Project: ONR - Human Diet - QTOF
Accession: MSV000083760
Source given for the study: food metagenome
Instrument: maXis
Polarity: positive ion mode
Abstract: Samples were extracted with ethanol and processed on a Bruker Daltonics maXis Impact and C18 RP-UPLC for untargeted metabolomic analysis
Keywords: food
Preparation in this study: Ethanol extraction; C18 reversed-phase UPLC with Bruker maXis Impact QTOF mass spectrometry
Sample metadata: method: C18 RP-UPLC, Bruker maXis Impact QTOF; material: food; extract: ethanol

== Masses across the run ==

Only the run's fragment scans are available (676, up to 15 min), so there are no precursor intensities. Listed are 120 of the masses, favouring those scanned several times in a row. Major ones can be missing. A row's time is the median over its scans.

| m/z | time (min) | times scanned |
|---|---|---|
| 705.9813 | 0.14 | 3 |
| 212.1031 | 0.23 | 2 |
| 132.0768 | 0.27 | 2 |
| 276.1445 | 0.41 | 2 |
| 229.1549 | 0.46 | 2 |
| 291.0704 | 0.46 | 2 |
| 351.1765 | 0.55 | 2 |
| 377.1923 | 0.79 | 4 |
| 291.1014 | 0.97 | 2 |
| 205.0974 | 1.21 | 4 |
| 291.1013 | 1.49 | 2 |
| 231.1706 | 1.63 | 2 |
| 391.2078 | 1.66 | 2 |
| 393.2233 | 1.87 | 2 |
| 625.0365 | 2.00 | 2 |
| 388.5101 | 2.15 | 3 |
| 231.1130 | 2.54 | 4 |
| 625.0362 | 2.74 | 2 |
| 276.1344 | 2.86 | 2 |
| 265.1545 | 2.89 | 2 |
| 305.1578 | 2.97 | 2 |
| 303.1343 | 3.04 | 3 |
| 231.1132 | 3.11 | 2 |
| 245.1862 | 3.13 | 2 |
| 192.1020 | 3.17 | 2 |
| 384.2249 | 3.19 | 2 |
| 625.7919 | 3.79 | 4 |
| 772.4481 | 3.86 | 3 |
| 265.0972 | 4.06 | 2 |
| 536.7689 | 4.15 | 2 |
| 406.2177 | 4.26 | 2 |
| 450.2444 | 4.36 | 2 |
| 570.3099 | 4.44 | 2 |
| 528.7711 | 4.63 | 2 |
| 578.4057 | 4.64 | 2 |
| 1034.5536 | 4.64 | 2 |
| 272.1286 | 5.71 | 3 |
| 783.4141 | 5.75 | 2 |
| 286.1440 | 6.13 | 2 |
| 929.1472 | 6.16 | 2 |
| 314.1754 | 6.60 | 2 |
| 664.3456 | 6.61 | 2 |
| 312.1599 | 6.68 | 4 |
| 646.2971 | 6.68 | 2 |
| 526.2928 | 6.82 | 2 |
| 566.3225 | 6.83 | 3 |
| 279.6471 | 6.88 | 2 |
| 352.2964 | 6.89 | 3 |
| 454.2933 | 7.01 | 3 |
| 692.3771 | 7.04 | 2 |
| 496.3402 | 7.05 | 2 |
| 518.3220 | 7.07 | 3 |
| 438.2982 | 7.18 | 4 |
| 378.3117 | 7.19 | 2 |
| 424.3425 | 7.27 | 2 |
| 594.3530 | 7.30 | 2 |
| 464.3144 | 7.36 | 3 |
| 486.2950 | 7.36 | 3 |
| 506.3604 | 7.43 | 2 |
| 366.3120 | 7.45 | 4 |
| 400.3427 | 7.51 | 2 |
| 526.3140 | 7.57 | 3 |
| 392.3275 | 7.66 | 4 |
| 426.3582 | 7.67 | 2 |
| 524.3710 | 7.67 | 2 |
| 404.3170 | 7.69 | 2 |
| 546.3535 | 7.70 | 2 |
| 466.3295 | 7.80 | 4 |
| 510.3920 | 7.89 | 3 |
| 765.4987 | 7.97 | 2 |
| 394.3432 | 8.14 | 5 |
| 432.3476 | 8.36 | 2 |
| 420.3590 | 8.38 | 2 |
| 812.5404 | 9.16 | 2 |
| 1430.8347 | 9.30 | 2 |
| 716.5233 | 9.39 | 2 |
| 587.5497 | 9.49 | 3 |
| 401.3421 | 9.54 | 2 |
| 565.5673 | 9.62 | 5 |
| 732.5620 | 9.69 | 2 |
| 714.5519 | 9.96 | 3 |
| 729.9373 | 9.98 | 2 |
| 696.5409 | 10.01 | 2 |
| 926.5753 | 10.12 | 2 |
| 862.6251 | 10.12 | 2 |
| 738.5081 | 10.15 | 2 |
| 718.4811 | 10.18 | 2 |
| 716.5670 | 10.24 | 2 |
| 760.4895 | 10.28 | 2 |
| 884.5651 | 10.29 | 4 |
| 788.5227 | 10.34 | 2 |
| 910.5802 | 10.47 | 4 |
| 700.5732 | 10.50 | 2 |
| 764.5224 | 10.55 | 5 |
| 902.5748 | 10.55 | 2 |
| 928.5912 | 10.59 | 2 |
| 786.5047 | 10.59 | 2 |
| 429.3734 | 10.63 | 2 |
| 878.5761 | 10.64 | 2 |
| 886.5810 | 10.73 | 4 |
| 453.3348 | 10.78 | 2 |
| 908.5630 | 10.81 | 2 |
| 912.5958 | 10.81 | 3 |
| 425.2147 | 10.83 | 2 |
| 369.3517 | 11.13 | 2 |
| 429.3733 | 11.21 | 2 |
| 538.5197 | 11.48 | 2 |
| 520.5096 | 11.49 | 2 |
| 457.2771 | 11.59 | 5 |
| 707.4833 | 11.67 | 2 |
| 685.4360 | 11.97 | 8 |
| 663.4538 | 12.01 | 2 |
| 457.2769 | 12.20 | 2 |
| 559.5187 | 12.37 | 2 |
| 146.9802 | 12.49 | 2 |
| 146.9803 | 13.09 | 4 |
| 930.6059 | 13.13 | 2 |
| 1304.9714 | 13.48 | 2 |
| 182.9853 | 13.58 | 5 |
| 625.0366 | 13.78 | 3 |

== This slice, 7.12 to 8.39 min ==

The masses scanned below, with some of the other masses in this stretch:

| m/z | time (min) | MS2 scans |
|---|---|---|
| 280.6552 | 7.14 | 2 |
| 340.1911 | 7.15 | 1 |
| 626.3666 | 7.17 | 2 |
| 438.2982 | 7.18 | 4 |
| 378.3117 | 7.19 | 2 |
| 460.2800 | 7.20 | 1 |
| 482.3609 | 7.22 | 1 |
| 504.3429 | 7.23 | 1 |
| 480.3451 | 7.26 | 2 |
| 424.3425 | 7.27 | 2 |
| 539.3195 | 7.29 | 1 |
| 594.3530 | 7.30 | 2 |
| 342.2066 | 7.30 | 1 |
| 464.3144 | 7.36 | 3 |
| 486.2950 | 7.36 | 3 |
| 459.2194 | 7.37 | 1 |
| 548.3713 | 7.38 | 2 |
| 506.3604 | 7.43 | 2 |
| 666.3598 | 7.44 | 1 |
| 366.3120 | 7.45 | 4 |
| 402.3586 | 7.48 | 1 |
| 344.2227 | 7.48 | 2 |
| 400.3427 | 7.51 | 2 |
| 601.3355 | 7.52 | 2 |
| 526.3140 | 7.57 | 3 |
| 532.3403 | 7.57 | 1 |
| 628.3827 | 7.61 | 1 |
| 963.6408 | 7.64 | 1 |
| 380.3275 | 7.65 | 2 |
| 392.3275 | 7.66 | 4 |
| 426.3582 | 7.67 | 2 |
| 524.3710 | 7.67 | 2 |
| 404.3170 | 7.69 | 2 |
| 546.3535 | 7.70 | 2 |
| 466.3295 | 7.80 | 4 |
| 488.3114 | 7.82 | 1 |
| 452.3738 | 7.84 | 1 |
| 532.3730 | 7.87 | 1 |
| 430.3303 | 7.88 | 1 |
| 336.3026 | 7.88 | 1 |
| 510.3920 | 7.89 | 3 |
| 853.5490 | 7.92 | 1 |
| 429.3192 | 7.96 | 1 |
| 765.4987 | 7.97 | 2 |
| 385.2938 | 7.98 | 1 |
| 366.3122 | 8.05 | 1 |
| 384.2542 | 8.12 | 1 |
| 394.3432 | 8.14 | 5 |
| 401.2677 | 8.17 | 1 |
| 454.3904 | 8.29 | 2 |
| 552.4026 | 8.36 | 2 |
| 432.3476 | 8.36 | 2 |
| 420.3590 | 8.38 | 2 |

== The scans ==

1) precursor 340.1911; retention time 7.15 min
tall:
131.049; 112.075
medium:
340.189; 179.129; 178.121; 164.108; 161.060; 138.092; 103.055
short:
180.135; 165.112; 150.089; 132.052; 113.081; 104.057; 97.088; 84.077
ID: Low-mass fragments fit 112.075 C6H10NO+, 103.055 C8H7+. No formula scored well. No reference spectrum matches.

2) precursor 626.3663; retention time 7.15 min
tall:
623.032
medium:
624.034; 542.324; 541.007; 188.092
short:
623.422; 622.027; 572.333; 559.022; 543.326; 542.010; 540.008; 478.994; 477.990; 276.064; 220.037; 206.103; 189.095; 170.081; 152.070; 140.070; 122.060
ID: Low-mass fragments fit 152.070 C8H10NO2+, 122.060 C7H8NO+. No formula scored well. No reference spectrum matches.

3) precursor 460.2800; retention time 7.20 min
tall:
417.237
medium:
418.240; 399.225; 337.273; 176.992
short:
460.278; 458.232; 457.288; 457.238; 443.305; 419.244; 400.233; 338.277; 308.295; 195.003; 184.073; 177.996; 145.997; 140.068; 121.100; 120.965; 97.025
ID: Tentatively the lipid LPE O-16:1 (C21H44NO6P, [M+Na]+).
Peaks: 460.278 = C21H44NNaO6P+ (precursor); 417.237 = C19H39NaO6P+ loss of C2H5N; 195.003 = C3H9NaO6P+; 176.992 = C3H7NaO5P+

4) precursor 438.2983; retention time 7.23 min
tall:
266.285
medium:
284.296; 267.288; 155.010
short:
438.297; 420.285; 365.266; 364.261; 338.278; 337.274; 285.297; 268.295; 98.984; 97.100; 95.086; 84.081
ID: Comes out with scan 3, and together they fit one molecule, C21H44NO6P, as [M+Na]+ there and [M+H]+ here. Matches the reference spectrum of LPE O-16:1: C21H44NO6P, ion [M+H]+. The chain is known only by its carbons and double bonds. Class: ether lysophosphatidylethanolamine.
Peaks: 438.297 = C21H45NO6P+ (precursor); 364.261 = C18H39NO4P+ loss of C3H6O2; 284.296 = C18H38NO+; 266.285 = C18H36N+; 155.010 = C3H8O5P+; 98.984 = H4O4P+; 95.086 = C7H11+; 84.081 = C5H10N+

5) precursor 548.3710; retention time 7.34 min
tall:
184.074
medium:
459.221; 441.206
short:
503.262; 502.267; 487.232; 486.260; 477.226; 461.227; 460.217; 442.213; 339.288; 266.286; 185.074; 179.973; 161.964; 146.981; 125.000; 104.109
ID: Tentatively the lipid LPC 20:2 (C28H54NO7P, [M+H]+).
Peaks: 184.074 = C5H15NO4P+; 125.000 = C2H6O4P+

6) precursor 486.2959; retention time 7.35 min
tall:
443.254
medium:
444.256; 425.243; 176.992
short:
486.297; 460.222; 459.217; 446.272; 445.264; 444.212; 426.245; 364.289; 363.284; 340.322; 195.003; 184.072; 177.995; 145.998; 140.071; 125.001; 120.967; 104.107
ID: Probably LPE O-18:2, C23H46NO6P, as [M+Na]+.
Peaks: 486.297 = C23H46NNaO6P+ (precursor); 443.254 = C21H41NaO6P+ loss of C2H5N; 425.243 = C21H39NaO5P+ loss of C2H7NO; 176.992 = C3H7NaO5P+; 145.998 = C2H6NNaO3P+

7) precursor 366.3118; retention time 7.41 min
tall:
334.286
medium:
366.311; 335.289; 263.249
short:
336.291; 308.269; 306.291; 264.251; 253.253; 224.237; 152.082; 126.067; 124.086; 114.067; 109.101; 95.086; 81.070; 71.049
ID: Likely formula C21H39N3O2 ([M+H]+, ion C21H40N3O2+).
Peaks: 366.311 = C21H40N3O2+ (precursor); 334.286 = C20H36N3O+ loss of CH4O; 306.291 = C19H36N3+ loss of C2H4O2; 263.249 = C17H31N2+; 114.067 = C4H8N3O+

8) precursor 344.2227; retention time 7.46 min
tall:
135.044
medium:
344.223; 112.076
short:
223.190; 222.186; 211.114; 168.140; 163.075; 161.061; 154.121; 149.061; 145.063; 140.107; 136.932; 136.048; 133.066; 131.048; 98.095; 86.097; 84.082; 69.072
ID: Neutral formula C21H29NO3 ([M+H]+); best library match Piperolein B, SMILES O=C(CCCCCCC=Cc1ccc2c(c1)OCO2)N1CCCCC1. Belongs to Organoheterocyclic compounds > Benzodioxoles.
Peaks: 344.223 = C21H30NO3+ (precursor); 222.186 = C14H24NO+ (piece *C=CCCCCCCC(=O)N1CCCCC1); 140.107 = C8H14NO+ (piece *CCC(=O)N1CCCCC1); 135.044 = C8H7O2+; 133.066 = C9H9O+; 112.076 = C6H10NO+ (piece *C(=O)N1CCCCC1); 86.097 = C5H12N+ (piece *N1CCCCC1); 84.082 = C5H10N+ tetrahydropyridinium (piperidine type)

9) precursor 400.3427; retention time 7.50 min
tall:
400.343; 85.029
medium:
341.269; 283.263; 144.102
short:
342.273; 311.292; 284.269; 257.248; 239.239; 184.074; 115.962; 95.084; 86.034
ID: Fragments are those of a acylcarnitine. Mass fits CAR 16:0, C23H45NO4, as [M+H]+.
Peaks: 400.343 = C23H46NO4+ (precursor); 341.269 = C20H37O4+ loss of C3H9N; 283.263 = C18H35O2+; 257.248 = C16H33O2+; 144.102 = C7H14NO2+; 85.029 = C4H5O2+

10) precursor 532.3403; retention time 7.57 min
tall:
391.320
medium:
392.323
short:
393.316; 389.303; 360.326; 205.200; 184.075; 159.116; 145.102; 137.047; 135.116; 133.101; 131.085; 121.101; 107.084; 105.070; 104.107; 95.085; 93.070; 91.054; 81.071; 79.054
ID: Composition C27H51NO7P+; not identified further. Class: Glycerophospholipids.
Peaks: 391.320 = C25H43O3+; 360.326 = C24H42NO+; 133.101 = C10H13+; 131.085 = C10H11+; 121.101 = C9H13+; 95.085 = C7H11+; 93.070 = C7H9+; 81.071 = C6H9+

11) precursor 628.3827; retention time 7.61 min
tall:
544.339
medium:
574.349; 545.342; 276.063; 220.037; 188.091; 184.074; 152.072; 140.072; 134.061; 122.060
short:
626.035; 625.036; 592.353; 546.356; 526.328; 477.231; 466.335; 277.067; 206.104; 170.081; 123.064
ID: Low-mass fragments fit 170.081 C8H12NO3+, 122.060 C7H8NO+. No formula scored well. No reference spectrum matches.

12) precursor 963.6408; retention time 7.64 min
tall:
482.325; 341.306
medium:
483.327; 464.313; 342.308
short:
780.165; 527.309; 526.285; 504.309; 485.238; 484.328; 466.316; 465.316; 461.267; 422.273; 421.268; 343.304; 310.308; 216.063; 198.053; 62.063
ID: Composition C46H97N2O14P2+; not identified further. Class: Glycerophospholipids.
Peaks: 482.325 = C23H49NO7P+; 464.313 = C23H47NO6P+; 341.306 = C21H41O3+; 216.063 = C5H15NO6P+

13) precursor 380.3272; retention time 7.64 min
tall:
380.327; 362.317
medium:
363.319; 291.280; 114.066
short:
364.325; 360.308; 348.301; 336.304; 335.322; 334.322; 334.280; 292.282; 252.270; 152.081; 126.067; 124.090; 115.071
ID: Likely formula C22H41N3O2 ([M+H]+, ion C22H42N3O2+).
Peaks: 380.327 = C22H42N3O2+ (precursor); 362.317 = C22H40N3O+ loss of H2O; 291.280 = C19H35N2+ loss of C3H7NO2; 114.066 = C4H8N3O+

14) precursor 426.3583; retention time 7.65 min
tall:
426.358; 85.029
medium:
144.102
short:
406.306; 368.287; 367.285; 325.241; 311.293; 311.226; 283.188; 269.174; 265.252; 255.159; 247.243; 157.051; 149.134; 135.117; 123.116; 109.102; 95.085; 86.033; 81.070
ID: Lipid: CAR 18:1 (C25H47NO4, [M+H]+).
Peaks: 426.358 = C25H48NO4+ (precursor); 367.285 = C22H39O4+ loss of C3H9N; 144.102 = C7H14NO2+; 85.029 = C4H5O2+

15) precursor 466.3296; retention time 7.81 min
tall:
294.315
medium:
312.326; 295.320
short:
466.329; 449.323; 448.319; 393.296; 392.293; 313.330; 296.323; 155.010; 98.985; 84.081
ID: Likely formula C23H48NO6P ([M+H]+, ion C23H49NO6P+). Class: Glycerophospholipids.
Peaks: 466.329 = C23H49NO6P+ (precursor); 448.319 = C23H47NO5P+ loss of H2O; 392.293 = C20H43NO4P+ loss of C3H6O2; 312.326 = C20H42NO+; 294.315 = C20H40N+; 155.010 = C3H8O5P+
Chance of each structure for C23H48NO6P [M+H]+: 0.09 CCCCCCCCC=CCCCCCCCCNCCOP(=O)(O)OCC(O)CO (in silico); 0.91 not listed

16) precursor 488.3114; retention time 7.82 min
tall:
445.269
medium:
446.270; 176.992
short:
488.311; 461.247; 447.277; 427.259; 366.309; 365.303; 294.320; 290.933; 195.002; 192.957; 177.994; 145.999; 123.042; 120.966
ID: Appears at about the same time as scan 15, and together they fit one molecule, C23H48NO6P, as [M+H]+ there and [M+Na]+ here. Probably LPE O-18:1, C23H48NO6P, as [M+Na]+.
Peaks: 488.311 = C23H48NNaO6P+ (precursor); 445.269 = C21H43NaO6P+ loss of C2H5N; 427.259 = C21H41NaO5P+ loss of C2H7NO; 176.992 = C3H7NaO5P+

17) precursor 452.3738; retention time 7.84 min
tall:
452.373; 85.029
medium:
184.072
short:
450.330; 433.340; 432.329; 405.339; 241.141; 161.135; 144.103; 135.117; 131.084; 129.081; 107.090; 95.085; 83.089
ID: Composition C27H50NO4+; not identified further. Class: Fatty Acyls. This scan alone may not settle the call.
Peaks: 452.373 = C27H50NO4+ (precursor); 135.117 = C10H15+; 85.029 = C4H5O2+

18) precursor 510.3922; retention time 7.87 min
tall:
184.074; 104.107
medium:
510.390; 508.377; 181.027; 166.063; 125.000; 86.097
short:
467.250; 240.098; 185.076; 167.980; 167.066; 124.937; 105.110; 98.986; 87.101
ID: C26H56NO6P, seen as [M+H]+: LPC O-18:0. The spectrum gives chain length, not branching or attachment site.
Peaks: 510.390 = C26H57NO6P+ (precursor); 184.074 = C5H15NO4P+; 166.063 = C5H13NO3P+; 125.000 = C2H6O4P+; 104.107 = C5H14NO+; 86.097 = C5H12N+

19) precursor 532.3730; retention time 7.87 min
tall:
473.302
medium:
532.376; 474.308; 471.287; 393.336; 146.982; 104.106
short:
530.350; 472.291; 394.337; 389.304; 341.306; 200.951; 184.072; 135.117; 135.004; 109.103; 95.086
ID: Elutes with scan 18, and together they fit one molecule, C26H56NO6P, as [M+H]+ there and [M+Na]+ here. Probably LPC O-18:0, C26H56NO6P, as [M+Na]+.
Peaks: 532.376 = C26H56NNaO6P+ (precursor); 473.302 = C23H47NaO6P+ loss of C3H9N; 393.336 = C25H45O3+; 341.306 = C21H41O3+; 146.982 = C2H5NaO4P+; 135.117 = C10H15+; 104.106 = C5H14NO+

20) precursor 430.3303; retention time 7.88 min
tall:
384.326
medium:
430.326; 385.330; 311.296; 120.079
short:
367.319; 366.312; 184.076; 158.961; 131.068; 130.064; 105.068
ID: Likely formula C27H43NO3 ([M+H]+, ion C27H44NO3+).
Peaks: 384.326 = C26H42NO+ loss of CH2O2; 311.296 = C20H39O2+; 184.076 = C12H10NO+

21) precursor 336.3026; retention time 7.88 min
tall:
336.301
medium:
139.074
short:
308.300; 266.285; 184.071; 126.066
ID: Tentative composition C20H38N3O+. This scan alone may not settle the call.
Peaks: 336.301 = C20H38N3O+ (precursor); 266.285 = C18H36N+ loss of C2H2N2O; 139.074 = C6H9N3O+•; 126.066 = C5H8N3O+

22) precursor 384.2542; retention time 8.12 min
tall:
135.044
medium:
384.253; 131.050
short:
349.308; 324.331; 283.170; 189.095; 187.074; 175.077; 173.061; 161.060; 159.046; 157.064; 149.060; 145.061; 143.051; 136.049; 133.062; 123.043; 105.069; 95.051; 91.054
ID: C24H33NO3, seen as [M+H]+. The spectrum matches guineensine, C(CCC=CC=CC(=O)NCC(C)C)CCCC=Cc1ccc2c(c1)OCO2 (MSI level 2). The spectrum does not place double bonds or branches. Class: Organoheterocyclic compounds > Benzodioxoles.
Peaks: 384.253 = C24H34NO3+ (precursor); 283.170 = C19H23O2+; 175.077 = C11H11O2+; 161.060 = C10H9O2+; 157.064 = C11H9O+; 149.060 = C9H9O2+; 135.044 = C8H7O2+; 131.050 = C9H7O+; 91.054 = C7H7+

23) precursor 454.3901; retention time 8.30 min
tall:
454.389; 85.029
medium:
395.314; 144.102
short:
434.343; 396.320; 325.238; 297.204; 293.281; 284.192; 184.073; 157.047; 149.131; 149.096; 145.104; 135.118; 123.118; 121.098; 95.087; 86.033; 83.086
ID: [M+H]+ of CAR 20:1, C27H51NO4 (rule-based lipid annotation). Double-bond position and branching are not determined.
Peaks: 454.389 = C27H52NO4+ (precursor); 144.102 = C7H14NO2+; 85.029 = C4H5O2+

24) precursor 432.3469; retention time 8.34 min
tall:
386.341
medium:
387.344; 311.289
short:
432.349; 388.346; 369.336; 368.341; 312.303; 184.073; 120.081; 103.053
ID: Likely formula C27H45NO3 ([M+H]+, ion C27H46NO3+).
Peaks: 432.349 = C27H46NO3+ (precursor); 386.341 = C26H44NO+ loss of CH2O2; 120.081 = C8H10N+

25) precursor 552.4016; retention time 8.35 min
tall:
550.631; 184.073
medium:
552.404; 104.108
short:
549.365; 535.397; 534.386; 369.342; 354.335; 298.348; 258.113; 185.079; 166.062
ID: Fragments are those of a lysophosphatidylcholine. Mass fits LPC 20:0, C28H58NO7P, as [M+H]+.
Peaks: 552.404 = C28H59NO7P+ (precursor); 184.073 = C5H15NO4P+; 104.108 = C5H14NO+

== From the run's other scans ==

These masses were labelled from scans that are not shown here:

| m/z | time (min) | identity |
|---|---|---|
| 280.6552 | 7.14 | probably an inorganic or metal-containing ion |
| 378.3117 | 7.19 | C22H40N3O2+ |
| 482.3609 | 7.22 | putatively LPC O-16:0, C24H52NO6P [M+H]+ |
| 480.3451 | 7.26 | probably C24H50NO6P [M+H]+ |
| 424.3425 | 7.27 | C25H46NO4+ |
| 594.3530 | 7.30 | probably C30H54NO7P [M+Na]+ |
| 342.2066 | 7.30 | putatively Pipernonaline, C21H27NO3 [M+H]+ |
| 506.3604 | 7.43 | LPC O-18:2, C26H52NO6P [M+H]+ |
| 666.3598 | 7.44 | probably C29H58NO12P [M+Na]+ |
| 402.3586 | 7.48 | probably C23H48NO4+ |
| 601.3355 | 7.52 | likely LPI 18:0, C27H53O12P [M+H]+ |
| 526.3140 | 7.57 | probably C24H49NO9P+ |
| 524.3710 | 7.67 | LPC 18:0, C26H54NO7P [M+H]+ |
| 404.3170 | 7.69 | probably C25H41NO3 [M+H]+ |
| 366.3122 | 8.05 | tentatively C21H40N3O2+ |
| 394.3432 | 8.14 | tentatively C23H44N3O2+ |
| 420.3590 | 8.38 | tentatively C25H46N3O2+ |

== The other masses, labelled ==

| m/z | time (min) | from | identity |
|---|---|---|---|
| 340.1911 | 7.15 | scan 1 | unknown |
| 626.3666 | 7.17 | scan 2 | unknown |
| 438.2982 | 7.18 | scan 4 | putatively LPE O-16:1, C21H44NO6P [M+H]+ |
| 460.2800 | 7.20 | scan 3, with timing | probably [M+Na]+ of the molecule that gives 438.2982 (putatively LPE O-16:1) |
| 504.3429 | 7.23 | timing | probably [M+Na]+ of the molecule that gives 482.3609 (putatively LPC O-16:0) |
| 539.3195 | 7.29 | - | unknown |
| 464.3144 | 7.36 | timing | probably [M+H]+ of the molecule that gives 486.2950 (likely LPE O-18:2) |
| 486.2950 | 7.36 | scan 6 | likely LPE O-18:2, C23H46NO6P [M+Na]+ |
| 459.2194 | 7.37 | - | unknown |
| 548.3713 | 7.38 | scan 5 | tentatively LPC 20:2, C28H54NO7P [M+H]+ |
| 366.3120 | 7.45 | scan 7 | probably C21H39N3O2 [M+H]+ |
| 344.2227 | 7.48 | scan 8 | putatively Piperolein B, C21H29NO3 [M+H]+ |
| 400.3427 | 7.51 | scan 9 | CAR 16:0, C23H45NO4 [M+H]+ |
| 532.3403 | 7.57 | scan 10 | C27H51NO7P+ |
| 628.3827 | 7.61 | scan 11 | unknown |
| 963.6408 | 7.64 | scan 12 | C46H97N2O14P2+ |
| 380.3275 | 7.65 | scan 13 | probably C22H41N3O2 [M+H]+ |
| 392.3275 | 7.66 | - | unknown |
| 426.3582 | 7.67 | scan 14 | CAR 18:1, C25H47NO4 [M+H]+ |
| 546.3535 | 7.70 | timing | probably [M+Na]+ of the molecule that gives 524.3710 (LPC 18:0) |
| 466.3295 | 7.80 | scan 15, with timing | probably [M+H]+ of the molecule that gives 488.3114 (likely LPE O-18:1) |
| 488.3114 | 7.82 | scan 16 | likely LPE O-18:1, C23H48NO6P [M+Na]+ |
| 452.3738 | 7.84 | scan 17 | probably C27H50NO4+ |
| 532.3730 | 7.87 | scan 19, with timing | probably [M+Na]+ of the molecule that gives 510.3920 (putatively LPC O-18:0) |
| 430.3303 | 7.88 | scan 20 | probably C27H43NO3 [M+H]+ |
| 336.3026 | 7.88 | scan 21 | tentatively C20H38N3O+ |
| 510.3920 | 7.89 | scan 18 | putatively LPC O-18:0, C26H56NO6P [M+H]+ |
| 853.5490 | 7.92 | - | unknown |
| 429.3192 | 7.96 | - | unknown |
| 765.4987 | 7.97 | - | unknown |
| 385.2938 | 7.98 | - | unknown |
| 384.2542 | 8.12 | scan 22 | putatively guineensine or an isomer, C24H33NO3 [M+H]+ |
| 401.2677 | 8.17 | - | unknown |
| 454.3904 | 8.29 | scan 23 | CAR 20:1, C27H51NO4 [M+H]+ |
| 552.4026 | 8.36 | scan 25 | LPC 20:0, C28H58NO7P [M+H]+ |
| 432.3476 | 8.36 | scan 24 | probably C27H45NO3 [M+H]+ |

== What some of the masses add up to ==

- At 7.18 min, 2 masses probably come from one molecule, putatively LPE O-16:1 (C21H44NO6P): 438.2982 [M+H]+ and 460.2800 [M+Na]+.
- At 7.22 min, 2 masses probably come from one molecule, putatively LPC O-16:0 (C24H52NO6P): 482.3609 [M+H]+ and 504.3429 [M+Na]+.
- At 7.36 min, 2 masses probably come from one molecule, likely LPE O-18:2 (C23H46NO6P): 486.2950 [M+Na]+ and 464.3144 [M+H]+.
- At 7.67 min, 2 masses probably come from one molecule, LPC 18:0 (C26H54NO7P): 524.3710 [M+H]+ and 546.3535 [M+Na]+.
- At 7.82 min, 2 masses probably come from one molecule, likely LPE O-18:1 (C23H48NO6P): 488.3114 [M+Na]+ and 466.3295 [M+H]+.
- At 7.89 min, 2 masses probably come from one molecule, putatively LPC O-18:0 (C26H56NO6P): 510.3920 [M+H]+ and 532.3730 [M+Na]+.